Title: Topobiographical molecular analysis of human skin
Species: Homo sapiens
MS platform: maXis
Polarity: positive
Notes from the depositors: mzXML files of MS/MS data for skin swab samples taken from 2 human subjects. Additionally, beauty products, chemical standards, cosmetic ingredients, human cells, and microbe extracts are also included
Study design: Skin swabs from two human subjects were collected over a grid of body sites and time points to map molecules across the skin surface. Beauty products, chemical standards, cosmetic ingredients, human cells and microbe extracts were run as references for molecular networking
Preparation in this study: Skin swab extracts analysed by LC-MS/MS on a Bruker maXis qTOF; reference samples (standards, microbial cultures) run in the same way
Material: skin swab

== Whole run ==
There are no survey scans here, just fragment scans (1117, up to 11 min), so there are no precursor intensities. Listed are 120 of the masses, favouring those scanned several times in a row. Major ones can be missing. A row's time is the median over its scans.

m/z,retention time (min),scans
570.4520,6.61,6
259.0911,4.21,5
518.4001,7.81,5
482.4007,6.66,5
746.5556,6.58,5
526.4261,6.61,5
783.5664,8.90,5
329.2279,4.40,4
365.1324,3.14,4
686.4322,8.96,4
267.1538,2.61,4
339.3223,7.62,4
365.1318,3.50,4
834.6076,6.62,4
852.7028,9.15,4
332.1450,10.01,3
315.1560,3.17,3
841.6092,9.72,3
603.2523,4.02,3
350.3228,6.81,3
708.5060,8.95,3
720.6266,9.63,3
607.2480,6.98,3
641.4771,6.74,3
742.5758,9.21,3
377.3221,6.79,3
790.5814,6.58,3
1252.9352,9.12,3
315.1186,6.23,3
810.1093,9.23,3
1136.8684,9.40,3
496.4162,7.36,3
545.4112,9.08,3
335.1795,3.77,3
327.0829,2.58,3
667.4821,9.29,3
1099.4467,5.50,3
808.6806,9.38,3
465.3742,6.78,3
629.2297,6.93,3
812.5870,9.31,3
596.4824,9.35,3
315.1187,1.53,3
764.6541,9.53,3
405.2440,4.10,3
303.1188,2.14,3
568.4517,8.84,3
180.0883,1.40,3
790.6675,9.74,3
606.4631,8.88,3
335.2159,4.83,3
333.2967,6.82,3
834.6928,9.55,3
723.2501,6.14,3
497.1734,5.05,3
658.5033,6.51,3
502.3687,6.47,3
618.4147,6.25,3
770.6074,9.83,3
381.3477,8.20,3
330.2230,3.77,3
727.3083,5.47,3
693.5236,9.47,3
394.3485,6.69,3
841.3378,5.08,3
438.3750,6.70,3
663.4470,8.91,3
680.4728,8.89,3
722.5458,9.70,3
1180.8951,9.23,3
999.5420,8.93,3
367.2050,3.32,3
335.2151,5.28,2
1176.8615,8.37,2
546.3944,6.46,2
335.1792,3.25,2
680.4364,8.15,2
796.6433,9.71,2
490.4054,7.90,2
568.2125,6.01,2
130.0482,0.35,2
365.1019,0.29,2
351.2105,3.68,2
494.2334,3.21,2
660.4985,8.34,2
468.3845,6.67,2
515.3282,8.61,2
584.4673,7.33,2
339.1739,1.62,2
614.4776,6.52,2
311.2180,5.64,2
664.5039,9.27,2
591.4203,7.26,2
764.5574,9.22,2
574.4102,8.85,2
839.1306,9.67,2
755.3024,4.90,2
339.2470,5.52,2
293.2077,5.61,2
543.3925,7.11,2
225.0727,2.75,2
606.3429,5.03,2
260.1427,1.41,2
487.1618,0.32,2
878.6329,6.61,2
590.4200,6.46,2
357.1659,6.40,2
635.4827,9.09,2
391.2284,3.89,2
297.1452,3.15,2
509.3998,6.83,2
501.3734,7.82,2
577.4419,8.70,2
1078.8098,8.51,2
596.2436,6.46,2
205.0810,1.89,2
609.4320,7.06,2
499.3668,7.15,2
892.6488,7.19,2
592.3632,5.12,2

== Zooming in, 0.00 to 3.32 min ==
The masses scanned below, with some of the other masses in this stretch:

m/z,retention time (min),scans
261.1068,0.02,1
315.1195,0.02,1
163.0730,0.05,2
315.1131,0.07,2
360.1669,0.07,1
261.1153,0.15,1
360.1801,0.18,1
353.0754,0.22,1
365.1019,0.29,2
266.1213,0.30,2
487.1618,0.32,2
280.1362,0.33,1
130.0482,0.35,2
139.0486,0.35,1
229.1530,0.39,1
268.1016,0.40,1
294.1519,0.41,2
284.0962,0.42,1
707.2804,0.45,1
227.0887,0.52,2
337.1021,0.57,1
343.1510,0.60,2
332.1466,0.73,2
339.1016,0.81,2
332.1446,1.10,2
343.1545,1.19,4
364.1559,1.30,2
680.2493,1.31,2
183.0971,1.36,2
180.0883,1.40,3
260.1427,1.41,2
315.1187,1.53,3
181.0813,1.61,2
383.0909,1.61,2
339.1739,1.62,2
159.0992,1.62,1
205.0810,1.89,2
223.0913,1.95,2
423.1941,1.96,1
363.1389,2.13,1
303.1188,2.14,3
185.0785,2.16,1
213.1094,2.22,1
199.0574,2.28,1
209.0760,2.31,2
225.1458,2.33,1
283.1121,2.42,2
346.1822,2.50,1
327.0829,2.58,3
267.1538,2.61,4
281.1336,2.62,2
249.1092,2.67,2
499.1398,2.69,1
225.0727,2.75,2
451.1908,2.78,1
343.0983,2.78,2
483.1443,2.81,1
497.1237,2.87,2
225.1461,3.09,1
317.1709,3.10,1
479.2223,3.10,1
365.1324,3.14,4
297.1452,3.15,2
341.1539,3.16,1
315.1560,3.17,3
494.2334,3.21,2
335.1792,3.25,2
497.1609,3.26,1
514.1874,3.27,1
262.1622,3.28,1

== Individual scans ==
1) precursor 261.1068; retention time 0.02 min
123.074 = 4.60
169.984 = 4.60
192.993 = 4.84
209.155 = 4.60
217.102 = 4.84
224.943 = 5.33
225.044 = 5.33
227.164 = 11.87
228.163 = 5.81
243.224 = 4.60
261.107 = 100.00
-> Best ion formula, uncertain: C13H18NaO4+. Another ion of the same compound would help confirm this.

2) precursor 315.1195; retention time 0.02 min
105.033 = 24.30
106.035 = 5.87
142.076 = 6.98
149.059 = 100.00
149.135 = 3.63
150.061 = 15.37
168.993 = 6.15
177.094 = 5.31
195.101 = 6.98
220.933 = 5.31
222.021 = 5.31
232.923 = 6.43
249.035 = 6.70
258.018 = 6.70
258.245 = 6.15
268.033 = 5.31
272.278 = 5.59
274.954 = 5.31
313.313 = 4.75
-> Likely Diethylene glycol dibenzoate, O=C(OCCOCCOC(=O)c1ccccc1)c1ccccc1 (C18H18O5, [M+H]+). This scan alone may not settle the call.
Structure candidates for C18H18O5 [M+H]+, most likely first:
- Diethylene glycol dibenzoate, O=C(OCCOCCOC(=O)c1ccccc1)c1ccccc1 (0.76)
- other (0.24)
Annotated peaks:
- 195.101 = C11H15O3+ (*CCOCCOC(=O)c1ccccc1)
- 149.059 = C9H9O2+ (*CCOC(=O)c1ccccc1)
- 105.033 = C7H5O+ benzoyl

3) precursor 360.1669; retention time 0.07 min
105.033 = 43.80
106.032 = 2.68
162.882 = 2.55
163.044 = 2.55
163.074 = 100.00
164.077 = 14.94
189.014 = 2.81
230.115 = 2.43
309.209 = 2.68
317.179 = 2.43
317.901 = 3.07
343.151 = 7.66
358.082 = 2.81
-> Ion C16H26NO8+, likely [M+NH4]+ of C16H22O8; structure open. This scan alone may not settle the call.
Annotated peaks:
- 163.074 = C10H11O2+
- 105.033 = C7H5O+

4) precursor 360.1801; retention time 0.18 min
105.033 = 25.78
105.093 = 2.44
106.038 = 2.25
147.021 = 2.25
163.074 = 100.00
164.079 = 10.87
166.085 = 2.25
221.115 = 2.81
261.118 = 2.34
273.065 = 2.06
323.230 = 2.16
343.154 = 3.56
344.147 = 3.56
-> [M+NH4]+ of C20H22O5; probably Di(propylene glycol) dibenzoate, CC(COCC(C)OC(=O)c1ccccc1)OC(=O)c1ccccc1 or a near isomer.
Structure candidates for C20H22O5 [M+NH4]+, most likely first:
- Di(propylene glycol) dibenzoate, CC(COCC(C)OC(=O)c1ccccc1)OC(=O)c1ccccc1 (0.31)
- 2-(2-benzoyloxypropoxy)propyl benzoate, CC(COC(=O)c1ccccc1)OCC(C)OC(=O)c1ccccc1 (0.14)
- 2-(1-benzoyloxypropan-2-yloxy)propyl benzoate, CC(COC(=O)c1ccccc1)OC(C)COC(=O)c1ccccc1 (0.06)
- 3-(3-benzoyloxypropoxy)propyl benzoate, O=C(OCCCOCCCOC(=O)c1ccccc1)c1ccccc1 (0.04)
- other (0.45)
Annotated peaks:
- 163.074 = C10H11O2+
- 105.033 = C7H5O+

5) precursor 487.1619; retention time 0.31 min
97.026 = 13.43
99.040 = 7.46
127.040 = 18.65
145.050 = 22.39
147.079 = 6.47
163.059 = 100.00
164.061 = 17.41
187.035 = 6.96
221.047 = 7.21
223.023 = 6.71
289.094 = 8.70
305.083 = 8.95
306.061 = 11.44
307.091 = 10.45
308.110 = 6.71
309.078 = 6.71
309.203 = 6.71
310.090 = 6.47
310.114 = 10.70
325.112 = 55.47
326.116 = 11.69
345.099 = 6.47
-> Best ion formula, uncertain: C18H31O15+.
Annotated peaks:
- 345.099 = C11H21O12+
- 325.112 = C12H21O10+
- 309.078 = C11H17O10+
- 305.083 = C12H17O9+
- 223.023 = C10H7O6+
- 163.059 = C6H11O5+
- 147.079 = C10H11O+
- 145.050 = C6H9O4+
- 97.026 = C5H5O2+

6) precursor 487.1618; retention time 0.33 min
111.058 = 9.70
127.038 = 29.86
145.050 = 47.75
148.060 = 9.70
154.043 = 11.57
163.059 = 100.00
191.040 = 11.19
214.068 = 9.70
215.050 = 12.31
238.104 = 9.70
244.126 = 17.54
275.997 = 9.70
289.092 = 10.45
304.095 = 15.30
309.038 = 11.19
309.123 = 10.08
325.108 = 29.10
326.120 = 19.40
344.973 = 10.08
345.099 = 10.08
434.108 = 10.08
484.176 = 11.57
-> Best ion formula, uncertain: C18H31O15+.
Structure candidates for C18H32O16 [M+H-H2O]+, most likely first:
- Melezitose, OCC1OC(OC2C(O)C(CO)OC2(CO)OC2OC(CO)C(O)C(O)C2O)C(O)C(O)C1O (0.10)
- other (0.90)
Annotated peaks:
- 345.099 = C11H21O12+
- 325.108 = C12H21O10+
- 289.092 = C12H17O8+
- 163.059 = C6H11O5+
- 145.050 = C6H9O4+
- 127.038 = C6H7O3+

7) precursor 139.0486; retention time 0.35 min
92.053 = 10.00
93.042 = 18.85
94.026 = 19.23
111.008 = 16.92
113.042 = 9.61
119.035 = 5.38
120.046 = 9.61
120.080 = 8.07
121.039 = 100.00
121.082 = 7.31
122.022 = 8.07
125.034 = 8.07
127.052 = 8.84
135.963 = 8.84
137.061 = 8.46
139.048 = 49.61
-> Best ion formula, uncertain: C6H7N2O2+. This scan alone may not settle the call.
Structure candidates for C6H6N2O2 [M+H]+, most likely first:
- 2-aminonicotinic acid, Nc1ncccc1C(=O)O (0.10)
- Urocanic acid, O=C(O)C=Cc1cnc[nH]1 (0.03)
- other (0.87)
Annotated peaks:
- 139.048 = C6H7N2O2+ (precursor)
- 125.034 = C5H5N2O2+ (loss of CH2)
- 122.022 = C6H4NO2+ (loss of NH3)
- 121.039 = C6H5N2O+ (loss of H2O)
- 94.026 = C5H4NO+ (loss of CH3NO)
- 93.042 = C5H5N2+ (loss of CH2O2)

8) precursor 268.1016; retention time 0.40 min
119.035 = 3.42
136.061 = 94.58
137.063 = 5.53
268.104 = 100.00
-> Likely Adenosine, Nc1ncnc2c1ncn2C1OC(CO)C(O)C1O (C10H13N5O4, [M+H]+).
Structure candidates for C10H13N5O4 [M+H]+, most likely first:
- Adenosine, Nc1ncnc2c1ncn2C1OC(CO)C(O)C1O (0.75)
- other (0.25)
Annotated peaks:
- 268.104 = C10H14N5O4+ (precursor)
- 136.061 = C5H6N5+ protonated adenine

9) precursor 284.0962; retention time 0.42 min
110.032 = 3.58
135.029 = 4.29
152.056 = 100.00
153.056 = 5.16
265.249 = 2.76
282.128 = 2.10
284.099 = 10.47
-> Tentatively Guanosine, Nc1nc2c(ncn2C2OC(CO)C(O)C2O)c(=O)[nH]1 or a related isomer (C10H13N5O5, [M+H]+).
Structure candidates for C10H13N5O5 [M+H]+, most likely first:
- Guanosine, Nc1nc2c(ncn2C2OC(CO)C(O)C2O)c(=O)[nH]1 (0.13)
- Crotonoside, Nc1nc(O)nc2c1ncn2C1OC(CO)C(O)C1O (0.05)
- other (0.82)
Annotated peaks:
- 284.099 = C10H14N5O5+ (precursor)
- 152.056 = C5H6N5O+

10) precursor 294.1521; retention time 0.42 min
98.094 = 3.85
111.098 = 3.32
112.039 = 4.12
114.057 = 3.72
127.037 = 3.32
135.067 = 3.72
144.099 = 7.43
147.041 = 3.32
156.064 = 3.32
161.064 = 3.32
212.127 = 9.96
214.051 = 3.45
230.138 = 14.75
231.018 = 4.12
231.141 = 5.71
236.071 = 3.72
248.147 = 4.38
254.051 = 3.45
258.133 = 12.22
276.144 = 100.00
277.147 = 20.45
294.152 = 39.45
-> Best ion formula, uncertain: C12H24NO7+.
Annotated peaks:
- 294.152 = C12H24NO7+ (precursor)
- 276.144 = C12H22NO6+ (loss of H2O)
- 258.133 = C12H20NO5+ (loss of 2 H2O)
- 248.147 = C11H22NO5+ (loss of CH2O2)
- 230.138 = C11H20NO4+ (loss of CH2O2 + H2O)
- 212.127 = C11H18NO3+
- 144.099 = C7H14NO2+
- 112.039 = C5H6NO2+

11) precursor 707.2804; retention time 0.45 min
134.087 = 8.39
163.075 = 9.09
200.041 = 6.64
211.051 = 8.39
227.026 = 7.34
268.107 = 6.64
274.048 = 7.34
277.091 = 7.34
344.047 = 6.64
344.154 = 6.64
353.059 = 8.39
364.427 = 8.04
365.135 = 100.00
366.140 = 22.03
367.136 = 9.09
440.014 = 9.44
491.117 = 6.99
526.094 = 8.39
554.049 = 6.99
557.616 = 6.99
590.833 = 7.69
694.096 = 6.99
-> Best ion formula, uncertain: C40H44NaO10+. Another ion of the same compound would help confirm this.
Annotated peaks:
- 277.091 = C11H17O8+
- 163.075 = C10H11O2+

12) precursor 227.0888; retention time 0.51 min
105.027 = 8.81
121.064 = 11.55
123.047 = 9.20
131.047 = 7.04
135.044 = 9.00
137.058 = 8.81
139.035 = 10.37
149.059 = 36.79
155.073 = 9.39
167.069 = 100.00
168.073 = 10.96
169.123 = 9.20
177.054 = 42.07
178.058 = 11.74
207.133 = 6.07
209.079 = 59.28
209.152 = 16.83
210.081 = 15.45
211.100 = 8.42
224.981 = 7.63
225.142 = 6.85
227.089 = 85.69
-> Best ion formula, uncertain: C11H15O5+. This scan alone may not settle the call.
Annotated peaks:
- 227.089 = C11H15O5+ (precursor)
- 209.079 = C11H13O4+ (loss of H2O)
- 177.054 = C10H9O3+
- 167.069 = C9H11O3+ (loss of C2H4O2)
- 149.059 = C9H9O2+ (loss of C2H6O3)
- 137.058 = C8H9O2+ (loss of C3H6O3)
- 135.044 = C8H7O2+ (loss of C3H8O3)
- 131.047 = C9H7O+
- 121.064 = C8H9O+

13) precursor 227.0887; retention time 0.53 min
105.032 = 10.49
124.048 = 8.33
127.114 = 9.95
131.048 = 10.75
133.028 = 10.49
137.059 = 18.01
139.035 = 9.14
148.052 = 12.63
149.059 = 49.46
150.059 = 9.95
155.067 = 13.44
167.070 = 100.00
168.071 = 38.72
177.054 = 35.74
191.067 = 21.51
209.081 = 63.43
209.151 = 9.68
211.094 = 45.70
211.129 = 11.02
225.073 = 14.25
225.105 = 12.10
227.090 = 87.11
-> Ion C11H15O5+, likely [M+H]+ of C11H14O5; structure open. This scan alone may not settle the call.
Annotated peaks:
- 227.090 = C11H15O5+ (precursor)
- 209.081 = C11H13O4+ (loss of H2O)
- 191.067 = C11H11O3+ (loss of 2 H2O)
- 177.054 = C10H9O3+
- 167.070 = C9H11O3+ (loss of C2H4O2)
- 149.059 = C9H9O2+ (loss of C2H6O3)
- 137.059 = C8H9O2+ (loss of C3H6O3)
- 133.028 = C8H5O2+
- 131.048 = C9H7O+
- 105.032 = C7H5O+

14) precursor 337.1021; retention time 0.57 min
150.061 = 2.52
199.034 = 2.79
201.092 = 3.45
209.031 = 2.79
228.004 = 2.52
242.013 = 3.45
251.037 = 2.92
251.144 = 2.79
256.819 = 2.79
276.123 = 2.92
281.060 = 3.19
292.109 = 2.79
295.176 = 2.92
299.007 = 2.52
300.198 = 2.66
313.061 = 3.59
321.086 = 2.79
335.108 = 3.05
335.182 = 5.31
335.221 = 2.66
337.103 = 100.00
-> Best ion formula, uncertain: C18H18NaO5+. Another ion of the same compound would help confirm this.

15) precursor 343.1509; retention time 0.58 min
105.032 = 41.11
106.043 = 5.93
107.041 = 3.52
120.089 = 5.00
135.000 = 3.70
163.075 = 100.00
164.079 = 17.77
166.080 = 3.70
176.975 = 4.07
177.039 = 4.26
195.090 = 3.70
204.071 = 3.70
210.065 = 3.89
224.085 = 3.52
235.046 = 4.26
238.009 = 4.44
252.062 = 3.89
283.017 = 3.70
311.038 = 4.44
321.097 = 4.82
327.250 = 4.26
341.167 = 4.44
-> [M+H]+ of C20H22O5; best candidate, uncertain: Di(propylene glycol) dibenzoate, CC(COCC(C)OC(=O)c1ccccc1)OC(=O)c1ccccc1. This scan alone may not settle the call.
Structure candidates for C20H22O5 [M+H]+, most likely first:
- Di(propylene glycol) dibenzoate, CC(COCC(C)OC(=O)c1ccccc1)OC(=O)c1ccccc1 (0.52)
- 2-(2-benzoyloxypropoxy)propyl benzoate, CC(COC(=O)c1ccccc1)OCC(C)OC(=O)c1ccccc1 (0.16)
- 3-(3-benzoyloxypropoxy)propyl benzoate, O=C(OCCCOCCCOC(=O)c1ccccc1)c1ccccc1 (0.05)
- 2-(1-benzoyloxypropan-2-yloxy)propyl benzoate, CC(COC(=O)c1ccccc1)OC(C)COC(=O)c1ccccc1 (0.05)
- other (0.22)
Annotated peaks:
- 163.075 = C10H11O2+
- 105.032 = C7H5O+

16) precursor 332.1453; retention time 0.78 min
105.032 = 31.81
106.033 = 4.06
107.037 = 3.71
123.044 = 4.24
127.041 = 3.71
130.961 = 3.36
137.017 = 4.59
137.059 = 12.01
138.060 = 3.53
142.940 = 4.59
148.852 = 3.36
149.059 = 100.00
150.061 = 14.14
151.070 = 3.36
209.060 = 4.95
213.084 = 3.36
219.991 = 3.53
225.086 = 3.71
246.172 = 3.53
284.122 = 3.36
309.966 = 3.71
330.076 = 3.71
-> Tentatively Diethylene glycol dibenzoate, O=C(OCCOCCOC(=O)c1ccccc1)c1ccccc1 or a related isomer (C18H18O5, [M+NH4]+).
Structure candidates for C18H18O5 [M+NH4]+, most likely first:
- Diethylene glycol dibenzoate, O=C(OCCOCCOC(=O)c1ccccc1)c1ccccc1 (0.44)
- other (0.56)
Annotated peaks:
- 149.059 = C9H9O2+
- 137.059 = C8H9O2+
- 123.044 = C7H7O2+
- 105.032 = C7H5O+

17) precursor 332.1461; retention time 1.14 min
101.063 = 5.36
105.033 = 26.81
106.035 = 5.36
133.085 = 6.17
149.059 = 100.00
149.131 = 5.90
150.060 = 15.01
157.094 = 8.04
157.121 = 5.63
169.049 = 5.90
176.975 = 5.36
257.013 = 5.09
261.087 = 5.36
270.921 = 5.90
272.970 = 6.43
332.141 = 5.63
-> Tentatively Diethylene glycol dibenzoate, O=C(OCCOCCOC(=O)c1ccccc1)c1ccccc1 or a related isomer (C18H18O5, [M+NH4]+).
Structure candidates for C18H18O5 [M+NH4]+, most likely first:
- Diethylene glycol dibenzoate, O=C(OCCOCCOC(=O)c1ccccc1)c1ccccc1 (0.45)
- other (0.55)
Annotated peaks:
- 261.087 = C18H13O2+
- 169.049 = C8H9O4+
- 157.121 = C9H17O2+
- 149.131 = C11H17+
- 149.059 = C9H9O2+
- 105.033 = C7H5O+

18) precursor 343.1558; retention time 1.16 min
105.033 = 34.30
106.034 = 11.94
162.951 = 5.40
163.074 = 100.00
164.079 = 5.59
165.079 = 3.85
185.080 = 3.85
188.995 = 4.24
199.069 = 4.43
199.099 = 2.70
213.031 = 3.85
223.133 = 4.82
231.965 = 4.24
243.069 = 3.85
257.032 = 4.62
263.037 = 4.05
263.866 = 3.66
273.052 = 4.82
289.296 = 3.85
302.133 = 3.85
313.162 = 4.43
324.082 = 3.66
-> [M+H]+ of C20H22O5; best candidate, uncertain: Di(propylene glycol) dibenzoate, CC(COCC(C)OC(=O)c1ccccc1)OC(=O)c1ccccc1. This scan alone may not settle the call.
Structure candidates for C20H22O5 [M+H]+, most likely first:
- Di(propylene glycol) dibenzoate, CC(COCC(C)OC(=O)c1ccccc1)OC(=O)c1ccccc1 (0.51)
- 2-(2-benzoyloxypropoxy)propyl benzoate, CC(COC(=O)c1ccccc1)OCC(C)OC(=O)c1ccccc1 (0.16)
- 3-(3-benzoyloxypropoxy)propyl benzoate, O=C(OCCCOCCCOC(=O)c1ccccc1)c1ccccc1 (0.05)
- 2-(1-benzoyloxypropan-2-yloxy)propyl benzoate, CC(COC(=O)c1ccccc1)OC(C)COC(=O)c1ccccc1 (0.05)
- other (0.23)
Annotated peaks:
- 223.133 = C13H19O3+
- 163.074 = C10H11O2+
- 105.033 = C7H5O+

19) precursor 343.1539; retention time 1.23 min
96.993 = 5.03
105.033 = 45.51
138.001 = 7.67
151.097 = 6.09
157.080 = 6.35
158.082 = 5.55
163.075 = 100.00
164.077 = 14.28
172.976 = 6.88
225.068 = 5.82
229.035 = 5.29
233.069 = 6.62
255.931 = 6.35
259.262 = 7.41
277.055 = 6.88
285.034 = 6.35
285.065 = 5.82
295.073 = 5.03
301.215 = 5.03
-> [M+H]+ of C20H22O5; best candidate, uncertain: Di(propylene glycol) dibenzoate, CC(COCC(C)OC(=O)c1ccccc1)OC(=O)c1ccccc1. This scan alone may not settle the call.
Structure candidates for C20H22O5 [M+H]+, most likely first:
- Di(propylene glycol) dibenzoate, CC(COCC(C)OC(=O)c1ccccc1)OC(=O)c1ccccc1 (0.51)
- 2-(2-benzoyloxypropoxy)propyl benzoate, CC(COC(=O)c1ccccc1)OCC(C)OC(=O)c1ccccc1 (0.16)
- 3-(3-benzoyloxypropoxy)propyl benzoate, O=C(OCCCOCCCOC(=O)c1ccccc1)c1ccccc1 (0.05)
- 2-(1-benzoyloxypropan-2-yloxy)propyl benzoate, CC(COC(=O)c1ccccc1)OC(C)COC(=O)c1ccccc1 (0.05)
- other (0.23)
Annotated peaks:
- 163.075 = C10H11O2+
- 151.097 = C6H15O4+
- 105.033 = C7H5O+

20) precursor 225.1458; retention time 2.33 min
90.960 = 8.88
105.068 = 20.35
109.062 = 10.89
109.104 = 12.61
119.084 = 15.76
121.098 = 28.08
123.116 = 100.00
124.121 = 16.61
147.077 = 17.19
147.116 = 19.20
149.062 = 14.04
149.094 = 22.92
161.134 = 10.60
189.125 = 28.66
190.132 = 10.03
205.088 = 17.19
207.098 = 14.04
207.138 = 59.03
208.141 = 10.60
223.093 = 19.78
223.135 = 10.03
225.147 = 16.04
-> Best ion formula, uncertain: C13H21O3+. This scan alone may not settle the call.
Annotated peaks:
- 225.147 = C13H21O3+ (precursor)
- 207.138 = C13H19O2+ (loss of H2O)
- 189.125 = C13H17O+ (loss of 2 H2O)
- 149.094 = C10H13O+ (loss of C3H8O2)
- 147.116 = C11H15+ (loss of C2H6O3)
- 123.116 = C9H15+
- 119.084 = C9H11+
- 105.068 = C8H9+

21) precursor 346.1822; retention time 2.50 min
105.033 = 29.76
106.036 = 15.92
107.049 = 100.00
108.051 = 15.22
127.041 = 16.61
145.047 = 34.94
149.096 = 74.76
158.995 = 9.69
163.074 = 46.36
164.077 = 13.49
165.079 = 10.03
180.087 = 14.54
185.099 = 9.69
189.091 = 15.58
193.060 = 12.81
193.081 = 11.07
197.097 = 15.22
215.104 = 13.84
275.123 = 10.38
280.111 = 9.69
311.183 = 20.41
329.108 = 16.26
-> Ion C16H28NO7+, likely [M+NH4]+ of C16H24O7; structure open. This scan alone may not settle the call.
Structure candidates for C16H24O7 [M+NH4]+, most likely first:
- Rhododendrin, CC(CCc1ccc(O)cc1)OC1OC(CO)C(O)C(O)C1O (0.34)
- CC(O)CCc1ccc(OC2OC(CO)C(O)C(O)C2O)cc1 (0.13)
- other (0.53)
Annotated peaks:
- 275.123 = C16H19O4+
- 215.104 = C14H15O2+
- 197.097 = C14H13O+
- 189.091 = C12H13O2+
- 180.087 = C6H14NO5+
- 163.074 = C10H11O2+
- 149.096 = C10H13O+
- 145.047 = C6H9O4+
- 107.049 = C7H7O+
- 105.033 = C7H5O+

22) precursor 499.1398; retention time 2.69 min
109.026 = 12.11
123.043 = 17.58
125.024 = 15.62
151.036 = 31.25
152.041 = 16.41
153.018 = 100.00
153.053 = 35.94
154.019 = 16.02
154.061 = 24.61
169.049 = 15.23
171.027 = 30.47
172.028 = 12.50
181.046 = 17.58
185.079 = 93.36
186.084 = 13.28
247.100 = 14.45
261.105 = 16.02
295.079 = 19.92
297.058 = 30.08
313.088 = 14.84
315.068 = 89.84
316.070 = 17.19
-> Best ion formula, uncertain: C22H27O13+.
Structure candidates for C22H26O13 [M+H]+, most likely first:
- COc1cc(OC2OC(COC(=O)c3cc(O)c(O)c(O)c3)C(O)C(O)C2O)cc(OC)c1OC (0.31)
- COc1cc(OC)c(OC2OC(COC(=O)c3cc(O)c(O)c(O)c3)C(O)C(O)C2O)c(OC)c1 (0.04)
- other (0.65)
Annotated peaks:
- 315.068 = C13H15O9+
- 313.088 = C14H17O8+
- 297.058 = C13H13O8+
- 295.079 = C14H15O7+
- 185.079 = C9H13O4+
- 171.027 = C7H7O5+
- 169.049 = C8H9O4+
- 153.053 = C8H9O3+
- 153.018 = C7H5O4+
- 125.024 = C6H5O3+
- 123.043 = C7H7O2+

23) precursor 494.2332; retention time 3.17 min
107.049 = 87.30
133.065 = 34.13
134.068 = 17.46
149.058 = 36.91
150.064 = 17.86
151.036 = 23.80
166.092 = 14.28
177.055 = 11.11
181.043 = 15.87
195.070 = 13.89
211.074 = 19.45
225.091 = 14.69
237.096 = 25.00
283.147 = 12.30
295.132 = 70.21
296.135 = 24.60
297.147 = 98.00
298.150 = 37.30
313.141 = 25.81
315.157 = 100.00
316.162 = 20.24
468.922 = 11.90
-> Best ion formula, uncertain: C25H36NO9+. This scan alone may not settle the call.
Annotated peaks:
- 315.157 = C19H23O4+
- 313.141 = C19H21O4+
- 297.147 = C19H21O3+
- 283.147 = C22H19+
- 237.096 = C9H17O7+
- 225.091 = C15H13O2+
- 211.074 = C14H11O2+
- 177.055 = C10H9O3+
- 151.036 = C8H7O3+
- 149.058 = C9H9O2+
- 133.065 = C9H9O+
- 107.049 = C7H7O+

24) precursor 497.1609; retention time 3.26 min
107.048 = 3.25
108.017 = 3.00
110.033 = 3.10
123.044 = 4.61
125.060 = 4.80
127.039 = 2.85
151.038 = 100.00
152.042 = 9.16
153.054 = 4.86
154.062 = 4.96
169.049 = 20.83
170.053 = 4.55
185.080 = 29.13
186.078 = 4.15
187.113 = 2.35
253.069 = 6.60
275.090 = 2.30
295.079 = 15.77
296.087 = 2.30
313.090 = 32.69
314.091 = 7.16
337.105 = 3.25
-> Tentatively COc1cc(C(=O)OCC2OC(Oc3cc(OC)c(OC)c(OC)c3)C(O)C(O)C2O)ccc1O or a related isomer (C23H28O12, [M+H]+).
Structure candidates for C23H28O12 [M+H]+, most likely first:
- COc1cc(C(=O)OCC2OC(Oc3cc(OC)c(OC)c(OC)c3)C(O)C(O)C2O)ccc1O (0.35)
- other (0.65)
Annotated peaks:
- 313.090 = C14H17O8+
- 295.079 = C14H15O7+
- 253.069 = C12H13O6+
- 185.080 = C9H13O4+
- 169.049 = C8H9O4+
- 153.054 = C8H9O3+
- 151.038 = C8H7O3+
- 125.060 = C7H9O2+
- 123.044 = C7H7O2+

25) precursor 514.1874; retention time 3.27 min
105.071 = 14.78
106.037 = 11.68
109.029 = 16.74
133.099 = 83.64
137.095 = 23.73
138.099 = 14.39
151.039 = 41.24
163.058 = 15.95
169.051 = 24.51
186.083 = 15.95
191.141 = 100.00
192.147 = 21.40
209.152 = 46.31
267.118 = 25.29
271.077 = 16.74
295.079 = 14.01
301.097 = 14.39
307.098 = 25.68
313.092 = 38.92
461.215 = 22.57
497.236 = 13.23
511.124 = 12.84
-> Comes out with scan 24, and together they fit one molecule, C23H28O12, as [M+H]+ there and [M+NH4]+ here. So this ion is probably C23H32NO12+.
Annotated peaks:
- 313.092 = C14H17O8+
- 307.098 = C12H19O9+
- 295.079 = C14H15O7+
- 271.077 = C12H15O7+
- 209.152 = C13H21O2+
- 191.141 = C13H19O+
- 163.058 = C6H11O5+
- 151.039 = C8H7O3+
- 137.095 = C9H13O+
- 133.099 = C10H13+
- 109.029 = C6H5O2+
- 105.071 = C8H9+

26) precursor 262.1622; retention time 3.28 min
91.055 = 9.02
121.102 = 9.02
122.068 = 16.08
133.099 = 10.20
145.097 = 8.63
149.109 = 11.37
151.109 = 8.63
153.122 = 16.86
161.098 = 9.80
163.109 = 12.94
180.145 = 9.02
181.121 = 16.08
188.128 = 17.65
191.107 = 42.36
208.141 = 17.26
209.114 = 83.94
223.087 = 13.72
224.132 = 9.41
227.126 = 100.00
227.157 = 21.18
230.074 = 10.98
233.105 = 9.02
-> Ion C12H24NO5+, likely [M+NH4]+ of C12H20O5; structure open. This scan alone may not settle the call.
Annotated peaks:
- 227.126 = C12H19O4+ (loss of H2O + NH3)
- 209.114 = C12H17O3+ (loss of 2 H2O + NH3)
- 191.107 = C12H15O2+
- 188.128 = C9H18NO3+ (loss of C3H6O2)
- 181.121 = C11H17O2+
- 163.109 = C11H15O+
- 133.099 = C10H13+
- 121.102 = C9H13+
- 91.055 = C7H7+

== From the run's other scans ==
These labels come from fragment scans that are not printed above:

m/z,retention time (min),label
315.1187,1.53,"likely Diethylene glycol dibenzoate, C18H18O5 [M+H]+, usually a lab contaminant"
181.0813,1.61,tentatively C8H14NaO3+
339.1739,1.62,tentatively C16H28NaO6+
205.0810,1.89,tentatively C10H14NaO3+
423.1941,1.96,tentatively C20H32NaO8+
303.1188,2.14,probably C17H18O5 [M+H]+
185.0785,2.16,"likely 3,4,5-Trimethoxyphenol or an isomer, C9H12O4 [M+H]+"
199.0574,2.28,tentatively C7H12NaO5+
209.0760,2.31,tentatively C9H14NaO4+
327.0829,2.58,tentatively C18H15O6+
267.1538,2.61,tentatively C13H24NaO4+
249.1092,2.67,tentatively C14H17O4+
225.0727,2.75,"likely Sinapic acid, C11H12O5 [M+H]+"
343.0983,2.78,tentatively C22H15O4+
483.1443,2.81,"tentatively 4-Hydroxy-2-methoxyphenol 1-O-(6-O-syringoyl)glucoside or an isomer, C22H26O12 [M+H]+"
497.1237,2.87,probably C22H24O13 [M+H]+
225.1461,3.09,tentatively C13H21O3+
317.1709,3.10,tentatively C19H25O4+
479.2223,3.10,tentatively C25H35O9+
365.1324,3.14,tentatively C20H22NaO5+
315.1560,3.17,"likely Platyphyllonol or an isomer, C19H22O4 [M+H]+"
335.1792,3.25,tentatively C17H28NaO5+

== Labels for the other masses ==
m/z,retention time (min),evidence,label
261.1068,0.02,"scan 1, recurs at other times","tentatively C13H18NaO4+ (perhaps background, or a peak's tail)"
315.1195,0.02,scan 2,"likely Diethylene glycol dibenzoate, C18H18O5 [M+H]+, usually a lab contaminant"
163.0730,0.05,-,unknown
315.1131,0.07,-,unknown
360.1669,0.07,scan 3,probably C16H22O8 [M+NH4]+
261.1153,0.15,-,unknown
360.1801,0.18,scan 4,"likely Di(propylene glycol) dibenzoate or an isomer, C20H22O5 [M+NH4]+, usually a lab contaminant"
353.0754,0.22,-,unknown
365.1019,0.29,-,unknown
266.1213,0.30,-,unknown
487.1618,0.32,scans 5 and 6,tentatively C18H31O15+
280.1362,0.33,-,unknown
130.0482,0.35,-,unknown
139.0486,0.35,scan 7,tentatively C6H7N2O2+
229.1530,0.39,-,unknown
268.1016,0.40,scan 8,"likely Adenosine, C10H13N5O4 [M+H]+"
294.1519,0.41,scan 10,tentatively C12H24NO7+
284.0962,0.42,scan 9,"tentatively Guanosine or an isomer, C10H13N5O5 [M+H]+"
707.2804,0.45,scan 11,tentatively C40H44NaO10+
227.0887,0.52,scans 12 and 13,probably C11H14O5 [M+H]+
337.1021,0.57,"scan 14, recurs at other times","tentatively C18H18NaO5+ (perhaps background, or a peak's tail)"
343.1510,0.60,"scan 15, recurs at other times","tentatively Di(propylene glycol) dibenzoate, C20H22O5 [M+H]+, usually a lab contaminant (perhaps background, or a peak's tail)"
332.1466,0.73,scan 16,"tentatively Diethylene glycol dibenzoate or an isomer, C18H18O5 [M+NH4]+, usually a lab contaminant"
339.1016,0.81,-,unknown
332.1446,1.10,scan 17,"tentatively Diethylene glycol dibenzoate or an isomer, C18H18O5 [M+NH4]+, usually a lab contaminant"
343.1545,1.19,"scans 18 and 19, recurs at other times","tentatively Di(propylene glycol) dibenzoate, C20H22O5 [M+H]+, usually a lab contaminant (perhaps background, or a peak's tail)"
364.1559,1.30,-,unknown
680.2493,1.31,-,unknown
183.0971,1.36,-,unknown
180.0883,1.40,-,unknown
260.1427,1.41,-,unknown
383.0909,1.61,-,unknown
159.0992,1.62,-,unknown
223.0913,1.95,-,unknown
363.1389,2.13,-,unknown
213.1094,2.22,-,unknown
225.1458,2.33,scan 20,tentatively C13H21O3+
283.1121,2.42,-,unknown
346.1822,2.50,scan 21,probably C16H24O7 [M+NH4]+
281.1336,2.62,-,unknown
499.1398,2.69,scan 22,tentatively C22H27O13+
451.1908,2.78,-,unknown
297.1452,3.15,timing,probably [M+H-H2O]+ of the molecule that gives 315.1560 (likely Platyphyllonol or an isomer)
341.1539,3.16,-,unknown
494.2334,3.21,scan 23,tentatively C25H36NO9+
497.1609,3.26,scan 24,"tentatively COc1cc(C(=O)OCC2OC(Oc3cc(OC)c(OC)c(OC)c3)C(O)C(O)C2O)ccc1O or an isomer, C23H28O12 [M+H]+"
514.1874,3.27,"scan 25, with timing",probably [M+NH4]+ of the molecule that gives 497.1609 (C23H28O12)
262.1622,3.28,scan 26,probably C12H20O5 [M+NH4]+

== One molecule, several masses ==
- At 3.17 min, 2 masses probably come from one molecule, likely Platyphyllonol or an isomer (C19H22O4): 315.1560 [M+H]+ and 297.1452 [M+H-H2O]+.
- At 3.26 min, 2 masses probably come from one molecule, tentatively COc1cc(C(=O)OCC2OC(Oc3cc(OC)c(OC)c(OC)c3)C(O)C(O)C2O)ccc1O or an isomer (C23H28O12): 497.1609 [M+H]+ and 514.1874 [M+NH4]+.